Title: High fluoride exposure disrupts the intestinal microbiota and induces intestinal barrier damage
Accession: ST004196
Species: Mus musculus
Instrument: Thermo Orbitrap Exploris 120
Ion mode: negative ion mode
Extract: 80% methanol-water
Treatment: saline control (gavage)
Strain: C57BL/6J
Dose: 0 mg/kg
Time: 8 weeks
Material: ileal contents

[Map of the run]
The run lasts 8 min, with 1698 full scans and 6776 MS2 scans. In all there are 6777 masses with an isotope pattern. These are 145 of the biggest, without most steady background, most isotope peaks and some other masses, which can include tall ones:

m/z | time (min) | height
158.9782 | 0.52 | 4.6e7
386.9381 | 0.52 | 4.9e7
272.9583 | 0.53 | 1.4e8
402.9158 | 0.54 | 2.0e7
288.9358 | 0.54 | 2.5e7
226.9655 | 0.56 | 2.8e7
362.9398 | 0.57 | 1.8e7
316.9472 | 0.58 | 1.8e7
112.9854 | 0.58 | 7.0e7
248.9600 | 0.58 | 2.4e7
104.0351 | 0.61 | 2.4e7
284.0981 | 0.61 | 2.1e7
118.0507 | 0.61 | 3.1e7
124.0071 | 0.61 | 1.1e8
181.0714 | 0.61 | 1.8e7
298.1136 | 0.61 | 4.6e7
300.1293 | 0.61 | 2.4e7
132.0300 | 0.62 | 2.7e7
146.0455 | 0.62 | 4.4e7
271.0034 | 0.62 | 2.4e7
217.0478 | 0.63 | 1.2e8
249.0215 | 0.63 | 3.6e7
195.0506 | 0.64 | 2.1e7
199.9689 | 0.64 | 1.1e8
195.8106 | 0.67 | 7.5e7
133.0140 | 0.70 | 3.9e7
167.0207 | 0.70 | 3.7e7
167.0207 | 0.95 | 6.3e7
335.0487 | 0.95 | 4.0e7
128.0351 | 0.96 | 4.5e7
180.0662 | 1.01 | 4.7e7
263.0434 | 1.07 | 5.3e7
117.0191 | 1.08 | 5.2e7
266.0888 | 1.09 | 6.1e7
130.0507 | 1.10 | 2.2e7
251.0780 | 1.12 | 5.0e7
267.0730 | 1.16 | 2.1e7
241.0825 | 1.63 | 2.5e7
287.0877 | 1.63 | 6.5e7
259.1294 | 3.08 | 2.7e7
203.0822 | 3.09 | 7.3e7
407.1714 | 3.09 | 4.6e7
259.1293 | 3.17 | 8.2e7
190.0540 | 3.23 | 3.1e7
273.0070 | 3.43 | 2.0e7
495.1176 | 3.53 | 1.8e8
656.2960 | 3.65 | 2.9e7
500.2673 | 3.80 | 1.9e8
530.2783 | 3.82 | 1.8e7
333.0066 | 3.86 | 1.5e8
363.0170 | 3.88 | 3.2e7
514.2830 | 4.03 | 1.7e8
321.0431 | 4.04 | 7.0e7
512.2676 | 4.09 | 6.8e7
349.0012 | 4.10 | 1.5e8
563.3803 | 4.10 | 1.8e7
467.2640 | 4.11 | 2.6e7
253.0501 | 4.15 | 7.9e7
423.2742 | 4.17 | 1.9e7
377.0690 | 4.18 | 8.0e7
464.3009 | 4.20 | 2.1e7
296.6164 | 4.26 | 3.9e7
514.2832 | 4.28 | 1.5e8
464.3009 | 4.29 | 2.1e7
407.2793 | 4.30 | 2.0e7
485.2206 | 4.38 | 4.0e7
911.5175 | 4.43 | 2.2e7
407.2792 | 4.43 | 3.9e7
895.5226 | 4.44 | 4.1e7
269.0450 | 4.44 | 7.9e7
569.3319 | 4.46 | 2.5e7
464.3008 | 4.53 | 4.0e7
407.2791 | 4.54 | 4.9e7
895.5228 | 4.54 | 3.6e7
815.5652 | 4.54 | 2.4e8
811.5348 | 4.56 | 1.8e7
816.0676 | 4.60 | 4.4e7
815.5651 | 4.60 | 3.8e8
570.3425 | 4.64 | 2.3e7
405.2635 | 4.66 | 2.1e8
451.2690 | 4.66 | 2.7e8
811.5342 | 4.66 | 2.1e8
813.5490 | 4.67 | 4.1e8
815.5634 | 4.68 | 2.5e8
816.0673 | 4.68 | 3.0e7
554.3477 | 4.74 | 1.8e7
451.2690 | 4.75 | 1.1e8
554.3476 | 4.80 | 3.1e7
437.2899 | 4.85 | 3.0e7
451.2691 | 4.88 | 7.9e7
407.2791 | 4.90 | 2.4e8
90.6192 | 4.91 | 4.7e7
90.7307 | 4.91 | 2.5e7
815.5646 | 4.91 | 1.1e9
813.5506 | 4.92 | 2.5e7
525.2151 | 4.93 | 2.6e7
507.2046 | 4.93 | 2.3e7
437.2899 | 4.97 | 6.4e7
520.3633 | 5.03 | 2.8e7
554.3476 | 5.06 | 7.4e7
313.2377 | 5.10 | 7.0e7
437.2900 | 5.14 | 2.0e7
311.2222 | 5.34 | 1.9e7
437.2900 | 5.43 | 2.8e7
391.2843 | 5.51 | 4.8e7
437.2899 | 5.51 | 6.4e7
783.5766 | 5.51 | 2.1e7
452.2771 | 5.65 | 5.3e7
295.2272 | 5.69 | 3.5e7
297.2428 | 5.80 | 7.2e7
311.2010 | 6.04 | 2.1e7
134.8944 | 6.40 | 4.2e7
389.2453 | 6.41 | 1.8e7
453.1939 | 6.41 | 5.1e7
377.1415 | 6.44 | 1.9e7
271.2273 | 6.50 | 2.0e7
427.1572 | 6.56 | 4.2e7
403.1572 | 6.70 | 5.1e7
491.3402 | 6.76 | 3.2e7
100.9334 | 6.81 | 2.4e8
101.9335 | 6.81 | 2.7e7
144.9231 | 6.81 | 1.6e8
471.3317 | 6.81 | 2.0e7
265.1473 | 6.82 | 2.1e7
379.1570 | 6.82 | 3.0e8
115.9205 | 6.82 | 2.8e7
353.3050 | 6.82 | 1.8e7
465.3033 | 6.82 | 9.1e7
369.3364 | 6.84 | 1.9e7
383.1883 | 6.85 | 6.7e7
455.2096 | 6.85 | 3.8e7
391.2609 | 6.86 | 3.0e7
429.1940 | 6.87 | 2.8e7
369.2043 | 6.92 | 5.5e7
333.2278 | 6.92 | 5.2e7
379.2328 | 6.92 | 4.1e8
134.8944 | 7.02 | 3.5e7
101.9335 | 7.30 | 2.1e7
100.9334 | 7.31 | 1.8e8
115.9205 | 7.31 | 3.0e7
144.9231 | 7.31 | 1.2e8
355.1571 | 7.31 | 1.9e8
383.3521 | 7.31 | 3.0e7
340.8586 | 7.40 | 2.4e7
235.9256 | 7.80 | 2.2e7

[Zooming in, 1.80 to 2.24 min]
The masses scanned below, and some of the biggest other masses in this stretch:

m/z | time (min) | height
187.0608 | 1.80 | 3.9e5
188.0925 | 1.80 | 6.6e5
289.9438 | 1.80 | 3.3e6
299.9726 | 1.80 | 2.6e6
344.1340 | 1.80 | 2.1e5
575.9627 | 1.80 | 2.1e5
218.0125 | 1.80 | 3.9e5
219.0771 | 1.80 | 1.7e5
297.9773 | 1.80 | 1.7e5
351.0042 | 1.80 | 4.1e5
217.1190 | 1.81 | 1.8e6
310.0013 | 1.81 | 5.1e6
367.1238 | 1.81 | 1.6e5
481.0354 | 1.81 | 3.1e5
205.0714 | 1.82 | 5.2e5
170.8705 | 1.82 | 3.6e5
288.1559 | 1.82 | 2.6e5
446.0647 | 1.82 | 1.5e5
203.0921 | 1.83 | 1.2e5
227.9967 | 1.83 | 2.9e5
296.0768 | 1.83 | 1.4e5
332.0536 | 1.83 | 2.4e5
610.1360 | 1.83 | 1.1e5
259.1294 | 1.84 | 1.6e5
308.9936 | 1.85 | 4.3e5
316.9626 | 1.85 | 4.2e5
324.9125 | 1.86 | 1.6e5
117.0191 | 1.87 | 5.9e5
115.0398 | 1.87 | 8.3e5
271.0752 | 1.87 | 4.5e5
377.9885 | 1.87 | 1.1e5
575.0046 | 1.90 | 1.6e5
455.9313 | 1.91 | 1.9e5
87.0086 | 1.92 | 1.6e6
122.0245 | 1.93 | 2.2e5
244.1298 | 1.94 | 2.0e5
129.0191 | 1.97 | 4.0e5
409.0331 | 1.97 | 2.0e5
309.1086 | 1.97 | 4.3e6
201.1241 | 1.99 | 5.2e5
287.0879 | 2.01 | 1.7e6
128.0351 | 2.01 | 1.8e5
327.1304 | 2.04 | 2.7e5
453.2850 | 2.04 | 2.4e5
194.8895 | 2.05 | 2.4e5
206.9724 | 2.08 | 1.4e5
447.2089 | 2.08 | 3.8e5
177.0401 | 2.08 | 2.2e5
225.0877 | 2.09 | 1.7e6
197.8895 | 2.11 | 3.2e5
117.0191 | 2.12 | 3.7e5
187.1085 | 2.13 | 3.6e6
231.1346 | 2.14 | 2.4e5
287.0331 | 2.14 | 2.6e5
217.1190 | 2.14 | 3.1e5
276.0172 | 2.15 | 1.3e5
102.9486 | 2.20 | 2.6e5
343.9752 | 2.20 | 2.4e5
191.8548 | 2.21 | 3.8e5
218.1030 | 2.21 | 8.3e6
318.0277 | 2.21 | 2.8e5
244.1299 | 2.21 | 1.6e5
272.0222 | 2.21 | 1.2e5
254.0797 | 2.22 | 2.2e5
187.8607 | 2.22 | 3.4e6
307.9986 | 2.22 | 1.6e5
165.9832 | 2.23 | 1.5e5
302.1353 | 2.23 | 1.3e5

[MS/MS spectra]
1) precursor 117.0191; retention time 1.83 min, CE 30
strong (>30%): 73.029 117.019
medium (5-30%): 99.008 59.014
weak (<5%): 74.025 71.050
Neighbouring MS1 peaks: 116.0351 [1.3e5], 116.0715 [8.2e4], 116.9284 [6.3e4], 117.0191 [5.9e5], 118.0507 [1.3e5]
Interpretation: The ion is C4H5O4-. (p = 1.00).
Fragment ions:
  59.014: C2H3O2- (C2H2O2 lost)
  73.029: C3H5O2- (CO2 lost)
  99.008: C4H3O3- (H2O lost)
  117.019: C4H5O4- (precursor)

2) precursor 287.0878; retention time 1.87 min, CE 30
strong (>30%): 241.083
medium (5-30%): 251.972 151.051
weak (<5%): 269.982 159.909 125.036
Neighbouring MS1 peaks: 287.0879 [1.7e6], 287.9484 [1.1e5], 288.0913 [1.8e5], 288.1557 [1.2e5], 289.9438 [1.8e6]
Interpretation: The ion is C11H15N2O7-. (p = 1.00). Likely class: Pyrimidine nucleosides.
Fragment ions:
  151.051: C7H7N2O2- (C4H8O5 lost)
  241.083: C10H13N2O5- (CH2O2 lost)

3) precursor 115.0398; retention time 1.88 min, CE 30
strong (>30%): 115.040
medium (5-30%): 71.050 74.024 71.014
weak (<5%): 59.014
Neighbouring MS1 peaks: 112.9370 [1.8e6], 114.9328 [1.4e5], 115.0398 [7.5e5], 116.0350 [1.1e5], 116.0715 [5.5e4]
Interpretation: Likely formula C5H8O3 ([M-H]-, ion C5H7O3-). (p = 0.97).
Fragment ions:
  59.014: C2H3O2- (C3H4O lost)
  71.014: C3H3O2- (C2H4O lost)
  71.050: C4H7O- (CO2 lost)
  115.040: C5H7O3- (precursor)
Structure candidates for C5H8O3 [M-H]-, most likely first:
  5-oxopentanoate, O=CCCCC(=O)O (0.34)
  none of these (0.66)

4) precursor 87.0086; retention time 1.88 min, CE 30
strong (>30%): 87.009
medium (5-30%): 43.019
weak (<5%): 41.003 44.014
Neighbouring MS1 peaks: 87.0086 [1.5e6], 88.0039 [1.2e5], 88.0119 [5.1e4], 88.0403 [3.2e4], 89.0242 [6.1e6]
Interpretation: The ion is C3H3O3-. (p = 1.00).
Fragment ions:
  41.003: C2HO- (CH2O2 lost)
  43.019: C2H3O- (CO2 lost)
  87.009: C3H3O3- (precursor)

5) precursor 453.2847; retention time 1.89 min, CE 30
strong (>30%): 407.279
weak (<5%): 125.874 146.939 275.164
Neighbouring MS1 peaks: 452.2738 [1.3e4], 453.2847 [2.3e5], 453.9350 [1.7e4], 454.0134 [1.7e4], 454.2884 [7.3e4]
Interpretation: The ion is C25H41O7-. (p = 1.00). Likely class: Steroids and steroid derivatives.
Fragment ions:
  407.279: C24H39O5- (CH2O2 lost)

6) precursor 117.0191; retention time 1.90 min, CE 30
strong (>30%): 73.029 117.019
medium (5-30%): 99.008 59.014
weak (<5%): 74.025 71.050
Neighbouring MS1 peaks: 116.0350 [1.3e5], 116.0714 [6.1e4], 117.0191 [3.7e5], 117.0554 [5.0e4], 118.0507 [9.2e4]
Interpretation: The ion is C4H5O4-. (p = 1.00).
Fragment ions:
  59.014: C2H3O2- (C2H2O2 lost)
  73.029: C3H5O2- (CO2 lost)
  99.008: C4H3O3- (H2O lost)
  117.019: C4H5O4- (precursor)

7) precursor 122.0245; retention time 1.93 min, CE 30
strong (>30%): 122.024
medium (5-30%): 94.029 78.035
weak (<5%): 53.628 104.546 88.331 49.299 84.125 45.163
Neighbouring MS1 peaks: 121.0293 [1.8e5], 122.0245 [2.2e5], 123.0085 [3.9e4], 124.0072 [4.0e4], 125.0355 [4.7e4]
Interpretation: Likely formula C6H5NO2 ([M-H]-, ion C6H4NO2-).

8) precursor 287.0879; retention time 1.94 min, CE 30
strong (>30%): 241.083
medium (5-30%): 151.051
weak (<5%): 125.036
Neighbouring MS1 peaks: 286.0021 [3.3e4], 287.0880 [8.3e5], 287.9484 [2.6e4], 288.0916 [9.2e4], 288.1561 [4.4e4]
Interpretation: The ion is C11H15N2O7-. (p = 1.00).
Fragment ions:
  151.051: C7H7N2O2- (C4H8O5 lost)
  241.083: C10H13N2O5- (CH2O2 lost)

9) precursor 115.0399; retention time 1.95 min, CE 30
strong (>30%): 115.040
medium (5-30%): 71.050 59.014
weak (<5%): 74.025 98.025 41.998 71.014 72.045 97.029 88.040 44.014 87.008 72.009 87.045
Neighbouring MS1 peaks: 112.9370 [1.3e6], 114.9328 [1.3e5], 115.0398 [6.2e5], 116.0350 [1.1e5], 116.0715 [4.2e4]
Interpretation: Likely formula C5H8O3 ([M-H]-, ion C5H7O3-). (p = 0.99). Likely class: Fatty Acyls.
Fragment ions:
  59.014: C2H3O2- (C3H4O lost)
  71.014: C3H3O2- (C2H4O lost)
  71.050: C4H7O- (CO2 lost)
  87.008: C3H3O3- (C2H4 lost)
  87.045: C4H7O2- (CO lost)
  97.029: C5H5O2- (H2O lost)
  115.040: C5H7O3- (precursor)
Structure candidates for C5H8O3 [M-H]-, most likely first:
  5-oxopentanoate, O=CCCCC(=O)O (0.57)
  Levulinic acid, CC(=O)CCC(=O)O (0.04)
  none of these (0.39)

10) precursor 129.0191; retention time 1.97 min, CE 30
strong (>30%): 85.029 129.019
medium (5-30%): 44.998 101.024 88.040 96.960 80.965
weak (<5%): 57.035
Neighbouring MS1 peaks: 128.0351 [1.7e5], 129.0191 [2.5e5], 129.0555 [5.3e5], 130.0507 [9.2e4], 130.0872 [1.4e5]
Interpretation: The ion is C5H5O4-. Possibly formed in the source. (p = 1.00).
Fragment ions:
  44.998: CHO2- (C4H4O2 lost)
  57.035: C3H5O- (C2O3 lost)
  85.029: C4H5O2- (CO2 lost)
  101.024: C4H5O3- (CO lost)
  129.019: C5H5O4- (precursor)

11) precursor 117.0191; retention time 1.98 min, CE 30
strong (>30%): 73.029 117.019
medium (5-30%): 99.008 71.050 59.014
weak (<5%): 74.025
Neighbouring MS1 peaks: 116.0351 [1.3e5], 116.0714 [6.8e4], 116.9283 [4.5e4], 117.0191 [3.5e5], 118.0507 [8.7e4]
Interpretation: The ion is C4H5O4-. (p = 1.00).
Fragment ions:
  59.014: C2H3O2- (C2H2O2 lost)
  73.029: C3H5O2- (CO2 lost)
  99.008: C4H3O3- (H2O lost)
  117.019: C4H5O4- (precursor)

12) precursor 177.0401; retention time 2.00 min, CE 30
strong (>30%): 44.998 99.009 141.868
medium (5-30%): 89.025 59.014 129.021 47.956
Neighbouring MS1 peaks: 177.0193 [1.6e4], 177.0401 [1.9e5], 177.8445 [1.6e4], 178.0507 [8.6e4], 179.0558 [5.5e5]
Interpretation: The ion is C6H9O6-. (p = 1.00).
Fragment ions:
  44.998: CHO2- (C5H8O4 lost)
  59.014: C2H3O2- (C4H6O4 lost)
  89.025: C3H5O3- (C3H4O3 lost)
  99.009: C4H3O3- (C2H6O3 lost)

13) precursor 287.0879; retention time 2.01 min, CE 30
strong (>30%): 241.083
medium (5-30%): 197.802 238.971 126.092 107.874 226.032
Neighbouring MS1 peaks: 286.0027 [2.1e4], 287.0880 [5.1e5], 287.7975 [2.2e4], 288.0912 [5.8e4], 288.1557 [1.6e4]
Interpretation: The ion is C11H15N2O7-. (p = 0.99).
Fragment ions:
  126.092: C7H12NO- (C4H3NO6 lost)
  241.083: C10H13N2O5- (CH2O2 lost)

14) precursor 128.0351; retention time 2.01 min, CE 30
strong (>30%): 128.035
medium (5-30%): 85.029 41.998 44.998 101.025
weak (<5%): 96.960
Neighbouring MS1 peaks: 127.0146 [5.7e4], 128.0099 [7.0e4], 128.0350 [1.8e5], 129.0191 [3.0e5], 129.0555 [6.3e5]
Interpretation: The ion is C5H6NO3-. (p = 1.00).
Fragment ions:
  41.998: CNO- (C4H6O2 lost)
  44.998: CHO2- (C4H5NO lost)
  85.029: C4H5O2- (HNCO lost)
  101.025: C4H5O3- (HCN lost)
  128.035: C5H6NO3- (precursor)

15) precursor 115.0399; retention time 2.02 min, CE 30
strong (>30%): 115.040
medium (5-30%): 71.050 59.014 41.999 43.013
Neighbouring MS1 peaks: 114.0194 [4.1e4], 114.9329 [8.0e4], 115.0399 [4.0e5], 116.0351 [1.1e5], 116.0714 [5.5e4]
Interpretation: Likely formula C5H8O3 ([M-H]-, ion C5H7O3-). (p = 0.92).
Fragment ions:
  59.014: C2H3O2- (C3H4O lost)
  71.050: C4H7O- (CO2 lost)
  115.040: C5H7O3- (precursor)

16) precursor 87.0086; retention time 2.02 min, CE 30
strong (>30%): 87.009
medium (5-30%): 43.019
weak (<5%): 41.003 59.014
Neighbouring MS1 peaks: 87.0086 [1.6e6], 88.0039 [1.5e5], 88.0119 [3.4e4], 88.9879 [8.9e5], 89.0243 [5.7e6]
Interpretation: The ion is C3H3O3-. (p = 1.00).
Fragment ions:
  41.003: C2HO- (CH2O2 lost)
  43.019: C2H3O- (CO2 lost)
  59.014: C2H3O2- (CO lost)
  87.009: C3H3O3- (precursor)

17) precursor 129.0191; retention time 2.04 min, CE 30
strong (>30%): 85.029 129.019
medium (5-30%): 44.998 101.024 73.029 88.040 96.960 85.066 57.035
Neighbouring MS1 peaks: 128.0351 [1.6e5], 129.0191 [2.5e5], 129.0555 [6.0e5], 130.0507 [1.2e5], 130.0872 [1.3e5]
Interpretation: Likely formula C5H6O4 ([M-H]-, ion C5H5O4-). (p = 0.95).
Fragment ions:
  44.998: CHO2- (C4H4O2 lost)
  57.035: C3H5O- (C2O3 lost)
  73.029: C3H5O2- (C2O2 lost)
  85.029: C4H5O2- (CO2 lost)
  101.024: C4H5O3- (CO lost)
  129.019: C5H5O4- (precursor)
Structure candidates for C5H6O4 [M-H]-, most likely first:
  Citraconic acid, CC(=CC(=O)O)C(=O)O (0.16)
  2-methyl-3,4-dioxobutanoic acid, CC(C(=O)O)C(=O)C=O (0.07)
  O=C1CCC(C(=O)O)O1 (0.04)
  2,5-dioxopentanoic acid, O=CCCC(=O)C(=O)O (0.04)
  none of these (0.69)

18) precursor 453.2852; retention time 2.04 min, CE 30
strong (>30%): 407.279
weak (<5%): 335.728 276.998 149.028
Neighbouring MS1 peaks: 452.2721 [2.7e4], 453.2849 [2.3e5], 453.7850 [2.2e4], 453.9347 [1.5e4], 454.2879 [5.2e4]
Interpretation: The ion is C25H41O7-. (p = 0.92). Likely class: Steroids and steroid derivatives.
Fragment ions:
  407.279: C24H39O5- (CH2O2 lost)

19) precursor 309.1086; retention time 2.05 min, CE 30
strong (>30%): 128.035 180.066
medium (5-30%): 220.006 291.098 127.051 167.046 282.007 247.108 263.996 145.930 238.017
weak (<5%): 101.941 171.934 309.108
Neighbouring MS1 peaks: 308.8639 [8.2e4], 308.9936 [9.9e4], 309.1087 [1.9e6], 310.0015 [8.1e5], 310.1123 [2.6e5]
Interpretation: Formula C14H18N2O6, ion [M-H]-. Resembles Glutamyltyrosine (c1cc(O)ccc1CC(N=C(O)CCC(N)C(=O)O)C(=O)O) but not peak for peak; possibly an isomer.
Fragment ions:
  127.051: C5H7N2O2- (C9H10O4 lost)
  128.035: C5H6NO3- (C9H11NO3 lost)
  167.046: C7H7N2O3- (C7H10O3 lost)
  180.066: C9H10NO3- (C5H7NO3 lost)
  247.108: C13H15N2O3- (CH2O3 lost)
  291.098: C14H15N2O5- (H2O lost)
  309.108: C14H17N2O6- (precursor)

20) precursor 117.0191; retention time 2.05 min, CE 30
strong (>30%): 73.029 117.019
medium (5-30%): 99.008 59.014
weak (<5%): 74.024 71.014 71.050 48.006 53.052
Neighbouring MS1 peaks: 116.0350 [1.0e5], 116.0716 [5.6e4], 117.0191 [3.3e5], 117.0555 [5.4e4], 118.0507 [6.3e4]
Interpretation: The ion is C4H5O4-. (p = 1.00).
Fragment ions:
  59.014: C2H3O2- (C2H2O2 lost)
  73.029: C3H5O2- (CO2 lost)
  99.008: C4H3O3- (H2O lost)
  117.019: C4H5O4- (precursor)

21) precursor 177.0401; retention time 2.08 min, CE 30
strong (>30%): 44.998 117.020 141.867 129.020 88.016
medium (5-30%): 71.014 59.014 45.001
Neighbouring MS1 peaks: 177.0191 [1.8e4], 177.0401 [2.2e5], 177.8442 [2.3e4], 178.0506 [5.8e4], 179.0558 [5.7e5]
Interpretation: The ion is C6H9O6-. (p = 0.98).
Fragment ions:
  44.998: CHO2- (C5H8O4 lost)
  59.014: C2H3O2- (C4H6O4 lost)
  71.014: C3H3O2- (C3H6O4 lost)
  117.020: C4H5O4- (C2H4O2 lost)
  129.020: C5H5O4- (CH4O2 lost)

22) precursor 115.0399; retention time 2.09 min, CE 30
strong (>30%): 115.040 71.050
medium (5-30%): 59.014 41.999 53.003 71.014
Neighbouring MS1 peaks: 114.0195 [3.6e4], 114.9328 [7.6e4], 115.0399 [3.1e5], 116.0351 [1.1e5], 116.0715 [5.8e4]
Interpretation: Likely formula C5H8O3 ([M-H]-, ion C5H7O3-). (p = 0.97).
Fragment ions:
  53.003: C3HO- (C2H6O2 lost)
  59.014: C2H3O2- (C3H4O lost)
  71.014: C3H3O2- (C2H4O lost)
  71.050: C4H7O- (CO2 lost)
  115.040: C5H7O3- (precursor)
Structure candidates for C5H8O3 [M-H]-, most likely first:
  5-oxopentanoate, O=CCCCC(=O)O (0.21)
  4-hydroxypent-2-enoic acid, CC(O)C=CC(=O)O (0.03)
  none of these (0.76)

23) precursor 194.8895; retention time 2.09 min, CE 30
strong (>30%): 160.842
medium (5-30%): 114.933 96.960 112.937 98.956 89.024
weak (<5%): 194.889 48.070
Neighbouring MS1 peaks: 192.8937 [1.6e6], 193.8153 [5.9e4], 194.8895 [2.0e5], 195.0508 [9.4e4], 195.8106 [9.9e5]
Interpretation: Likely inorganic or metal-containing ion. (p = 0.80)

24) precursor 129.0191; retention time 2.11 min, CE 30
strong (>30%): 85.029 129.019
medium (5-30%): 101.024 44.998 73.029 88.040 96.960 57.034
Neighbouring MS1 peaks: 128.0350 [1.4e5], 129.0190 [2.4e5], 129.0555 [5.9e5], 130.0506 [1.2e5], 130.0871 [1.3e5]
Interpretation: Likely formula C5H6O4 ([M-H]-, ion C5H5O4-). (p = 0.96).
Fragment ions:
  44.998: CHO2- (C4H4O2 lost)
  57.034: C3H5O- (C2O3 lost)
  73.029: C3H5O2- (C2O2 lost)
  85.029: C4H5O2- (CO2 lost)
  101.024: C4H5O3- (CO lost)
  129.019: C5H5O4- (precursor)
Structure candidates for C5H6O4 [M-H]-, most likely first:
  Citraconic acid, CC(=CC(=O)O)C(=O)O (0.17)
  2-methyl-3,4-dioxobutanoic acid, CC(C(=O)O)C(=O)C=O (0.07)
  O=C1CCC(C(=O)O)O1 (0.04)
  2,5-dioxopentanoic acid, O=CCCC(=O)C(=O)O (0.04)
  none of these (0.68)

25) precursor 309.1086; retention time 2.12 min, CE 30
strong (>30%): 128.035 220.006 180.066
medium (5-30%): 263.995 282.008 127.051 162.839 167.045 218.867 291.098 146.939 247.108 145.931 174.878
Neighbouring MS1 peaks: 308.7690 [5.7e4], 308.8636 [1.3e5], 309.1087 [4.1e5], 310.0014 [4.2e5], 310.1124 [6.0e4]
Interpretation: The ion is C14H17N2O6-. (p = 1.00).
Fragment ions:
  127.051: C5H7N2O2- (C9H10O4 lost)
  128.035: C5H6NO3- (C9H11NO3 lost)
  167.045: C7H7N2O3- (C7H10O3 lost)
  180.066: C9H10NO3- (C5H7NO3 lost)
  247.108: C13H15N2O3- (CH2O3 lost)
  291.098: C14H15N2O5- (H2O lost)

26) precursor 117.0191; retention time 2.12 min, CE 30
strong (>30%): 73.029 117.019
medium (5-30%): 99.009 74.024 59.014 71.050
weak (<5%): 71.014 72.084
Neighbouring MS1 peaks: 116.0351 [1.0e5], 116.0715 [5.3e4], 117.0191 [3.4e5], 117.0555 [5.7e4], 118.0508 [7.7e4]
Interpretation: The ion is C4H5O4-. (p = 1.00).
Fragment ions:
  59.014: C2H3O2- (C2H2O2 lost)
  73.029: C3H5O2- (CO2 lost)
  99.009: C4H3O3- (H2O lost)
  117.019: C4H5O4- (precursor)

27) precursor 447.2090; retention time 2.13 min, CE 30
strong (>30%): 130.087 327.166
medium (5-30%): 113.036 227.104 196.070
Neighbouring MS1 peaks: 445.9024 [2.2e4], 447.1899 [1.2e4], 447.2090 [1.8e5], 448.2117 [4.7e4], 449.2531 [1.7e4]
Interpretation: Likely formula C18H32N4O9 ([M-H]-, ion C18H31N4O9-). (p = 0.99).
Fragment ions:
  113.036: C4H5N2O2-
  130.087: C6H12NO2-
  227.104: C10H15N2O4-
Structure candidates for C18H32N4O9 [M-H]-, most likely first:
  CC(=O)NC1C(NC(=O)CC(N)C(=O)NC(CC(C)C)C(=O)O)OC(CO)C(O)C1O (in silico) (0.09)
  CCC(C)C(NC(=O)C(N)CC(=O)NC1OC(CO)C(O)C(O)C1NC(C)=O)C(=O)O (in silico) (0.04)
  none of these (0.87)

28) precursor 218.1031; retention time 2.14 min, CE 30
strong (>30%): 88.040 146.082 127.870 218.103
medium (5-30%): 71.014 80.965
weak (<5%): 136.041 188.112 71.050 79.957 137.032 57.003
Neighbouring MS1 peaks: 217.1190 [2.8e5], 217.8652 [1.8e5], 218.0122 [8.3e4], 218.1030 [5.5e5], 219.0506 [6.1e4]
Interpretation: pantothenic acid, CC(C)(CO)C(O)C(=O)NCCC(=O)O; C9H17NO5, [M-H]-. No standard was run. (p = 0.94).
Fragment ions:
  71.014: C3H3O2- (C6H13NO3 lost)
  88.040: C3H6NO2- (C6H10O3 lost)
  136.041: C7H6NO2-
  146.082: C6H12NO3- (piece *NC(=O)C(O)C(C)(C)CO)
  218.103: C9H16NO5- (precursor)
Structure candidates for C9H17NO5 [M-H]-, most likely first:
  pantothenic acid, CC(C)(CO)C(O)C(=O)NCCC(=O)O (0.94)
  none of these (0.06)

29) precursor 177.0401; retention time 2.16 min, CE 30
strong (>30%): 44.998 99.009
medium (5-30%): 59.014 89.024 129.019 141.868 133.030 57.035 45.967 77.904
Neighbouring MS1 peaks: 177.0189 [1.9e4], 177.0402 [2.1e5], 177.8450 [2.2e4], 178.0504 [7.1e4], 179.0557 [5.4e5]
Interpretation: The ion is C6H9O6-. (p = 1.00).
Fragment ions:
  44.998: CHO2- (C5H8O4 lost)
  57.035: C3H5O- (C3H4O5 lost)
  59.014: C2H3O2- (C4H6O4 lost)
  89.024: C3H5O3- (C3H4O3 lost)
  99.009: C4H3O3- (C2H6O3 lost)
  129.019: C5H5O4- (CH4O2 lost)

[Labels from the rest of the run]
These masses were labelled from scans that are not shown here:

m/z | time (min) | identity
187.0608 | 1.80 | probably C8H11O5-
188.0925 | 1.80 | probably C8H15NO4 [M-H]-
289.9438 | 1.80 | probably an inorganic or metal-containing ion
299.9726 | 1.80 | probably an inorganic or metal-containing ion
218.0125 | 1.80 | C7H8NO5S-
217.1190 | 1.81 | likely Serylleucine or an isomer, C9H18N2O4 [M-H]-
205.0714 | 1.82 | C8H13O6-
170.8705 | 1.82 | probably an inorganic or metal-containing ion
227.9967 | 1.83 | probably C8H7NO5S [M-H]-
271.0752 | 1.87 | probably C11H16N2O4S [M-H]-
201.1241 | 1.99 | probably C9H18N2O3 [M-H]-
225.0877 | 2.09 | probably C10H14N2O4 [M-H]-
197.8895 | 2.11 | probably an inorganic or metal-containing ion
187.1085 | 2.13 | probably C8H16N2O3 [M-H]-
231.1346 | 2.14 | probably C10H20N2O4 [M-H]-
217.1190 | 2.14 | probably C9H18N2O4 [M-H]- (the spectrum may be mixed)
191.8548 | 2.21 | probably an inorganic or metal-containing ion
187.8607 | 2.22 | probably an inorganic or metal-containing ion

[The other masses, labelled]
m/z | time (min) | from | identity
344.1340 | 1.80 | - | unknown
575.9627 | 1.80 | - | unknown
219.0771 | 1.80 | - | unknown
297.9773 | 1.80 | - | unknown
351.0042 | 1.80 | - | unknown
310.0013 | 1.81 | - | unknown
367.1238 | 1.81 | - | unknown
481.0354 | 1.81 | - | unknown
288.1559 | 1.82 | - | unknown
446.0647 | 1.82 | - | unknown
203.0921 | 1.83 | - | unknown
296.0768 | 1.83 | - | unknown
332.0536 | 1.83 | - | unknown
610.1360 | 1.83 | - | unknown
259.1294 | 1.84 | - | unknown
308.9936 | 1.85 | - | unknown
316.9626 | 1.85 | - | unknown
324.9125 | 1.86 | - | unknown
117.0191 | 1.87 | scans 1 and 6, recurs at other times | C4H5O4- (perhaps background, or a peak's tail)
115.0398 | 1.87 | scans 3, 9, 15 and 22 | probably C5H8O3 [M-H]-
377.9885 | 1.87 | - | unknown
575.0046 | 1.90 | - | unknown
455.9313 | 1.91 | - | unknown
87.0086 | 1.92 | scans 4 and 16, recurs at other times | C3H3O3- (perhaps background, or a peak's tail)
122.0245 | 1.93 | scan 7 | probably C6H5NO2 [M-H]-
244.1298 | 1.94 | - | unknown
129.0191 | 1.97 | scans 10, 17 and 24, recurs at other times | probably C5H6O4 [M-H]- (perhaps background, or a peak's tail)
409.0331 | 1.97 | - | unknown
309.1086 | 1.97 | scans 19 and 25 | tentatively Glutamyltyrosine or an isomer, C14H18N2O6 [M-H]-
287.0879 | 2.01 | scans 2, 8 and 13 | C11H15N2O7-
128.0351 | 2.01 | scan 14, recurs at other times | C5H6NO3- (perhaps background, or a peak's tail)
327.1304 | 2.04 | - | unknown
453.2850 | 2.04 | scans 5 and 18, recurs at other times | C25H41O7- (perhaps background, or a peak's tail)
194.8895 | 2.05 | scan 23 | probably an inorganic or metal-containing ion
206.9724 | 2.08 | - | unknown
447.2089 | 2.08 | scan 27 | probably C18H32N4O9 [M-H]-
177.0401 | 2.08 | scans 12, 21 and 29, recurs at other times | C6H9O6- (perhaps background, or a peak's tail)
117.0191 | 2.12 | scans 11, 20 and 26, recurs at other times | C4H5O4- (perhaps background, or a peak's tail)
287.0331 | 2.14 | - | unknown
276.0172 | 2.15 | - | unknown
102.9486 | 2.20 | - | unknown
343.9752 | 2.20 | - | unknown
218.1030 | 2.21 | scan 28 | pantothenic acid, C9H17NO5 [M-H]-
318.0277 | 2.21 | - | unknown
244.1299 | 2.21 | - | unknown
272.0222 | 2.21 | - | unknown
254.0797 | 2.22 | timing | probably [M+Cl]- of the molecule that gives 218.1030 (pantothenic acid)
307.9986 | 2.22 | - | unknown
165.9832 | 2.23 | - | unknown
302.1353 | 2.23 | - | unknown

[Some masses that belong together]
- At 2.21 min, 2 masses probably come from one molecule, pantothenic acid (C9H17NO5): 218.1030 [M-H]- and 254.0797 [M+Cl]-.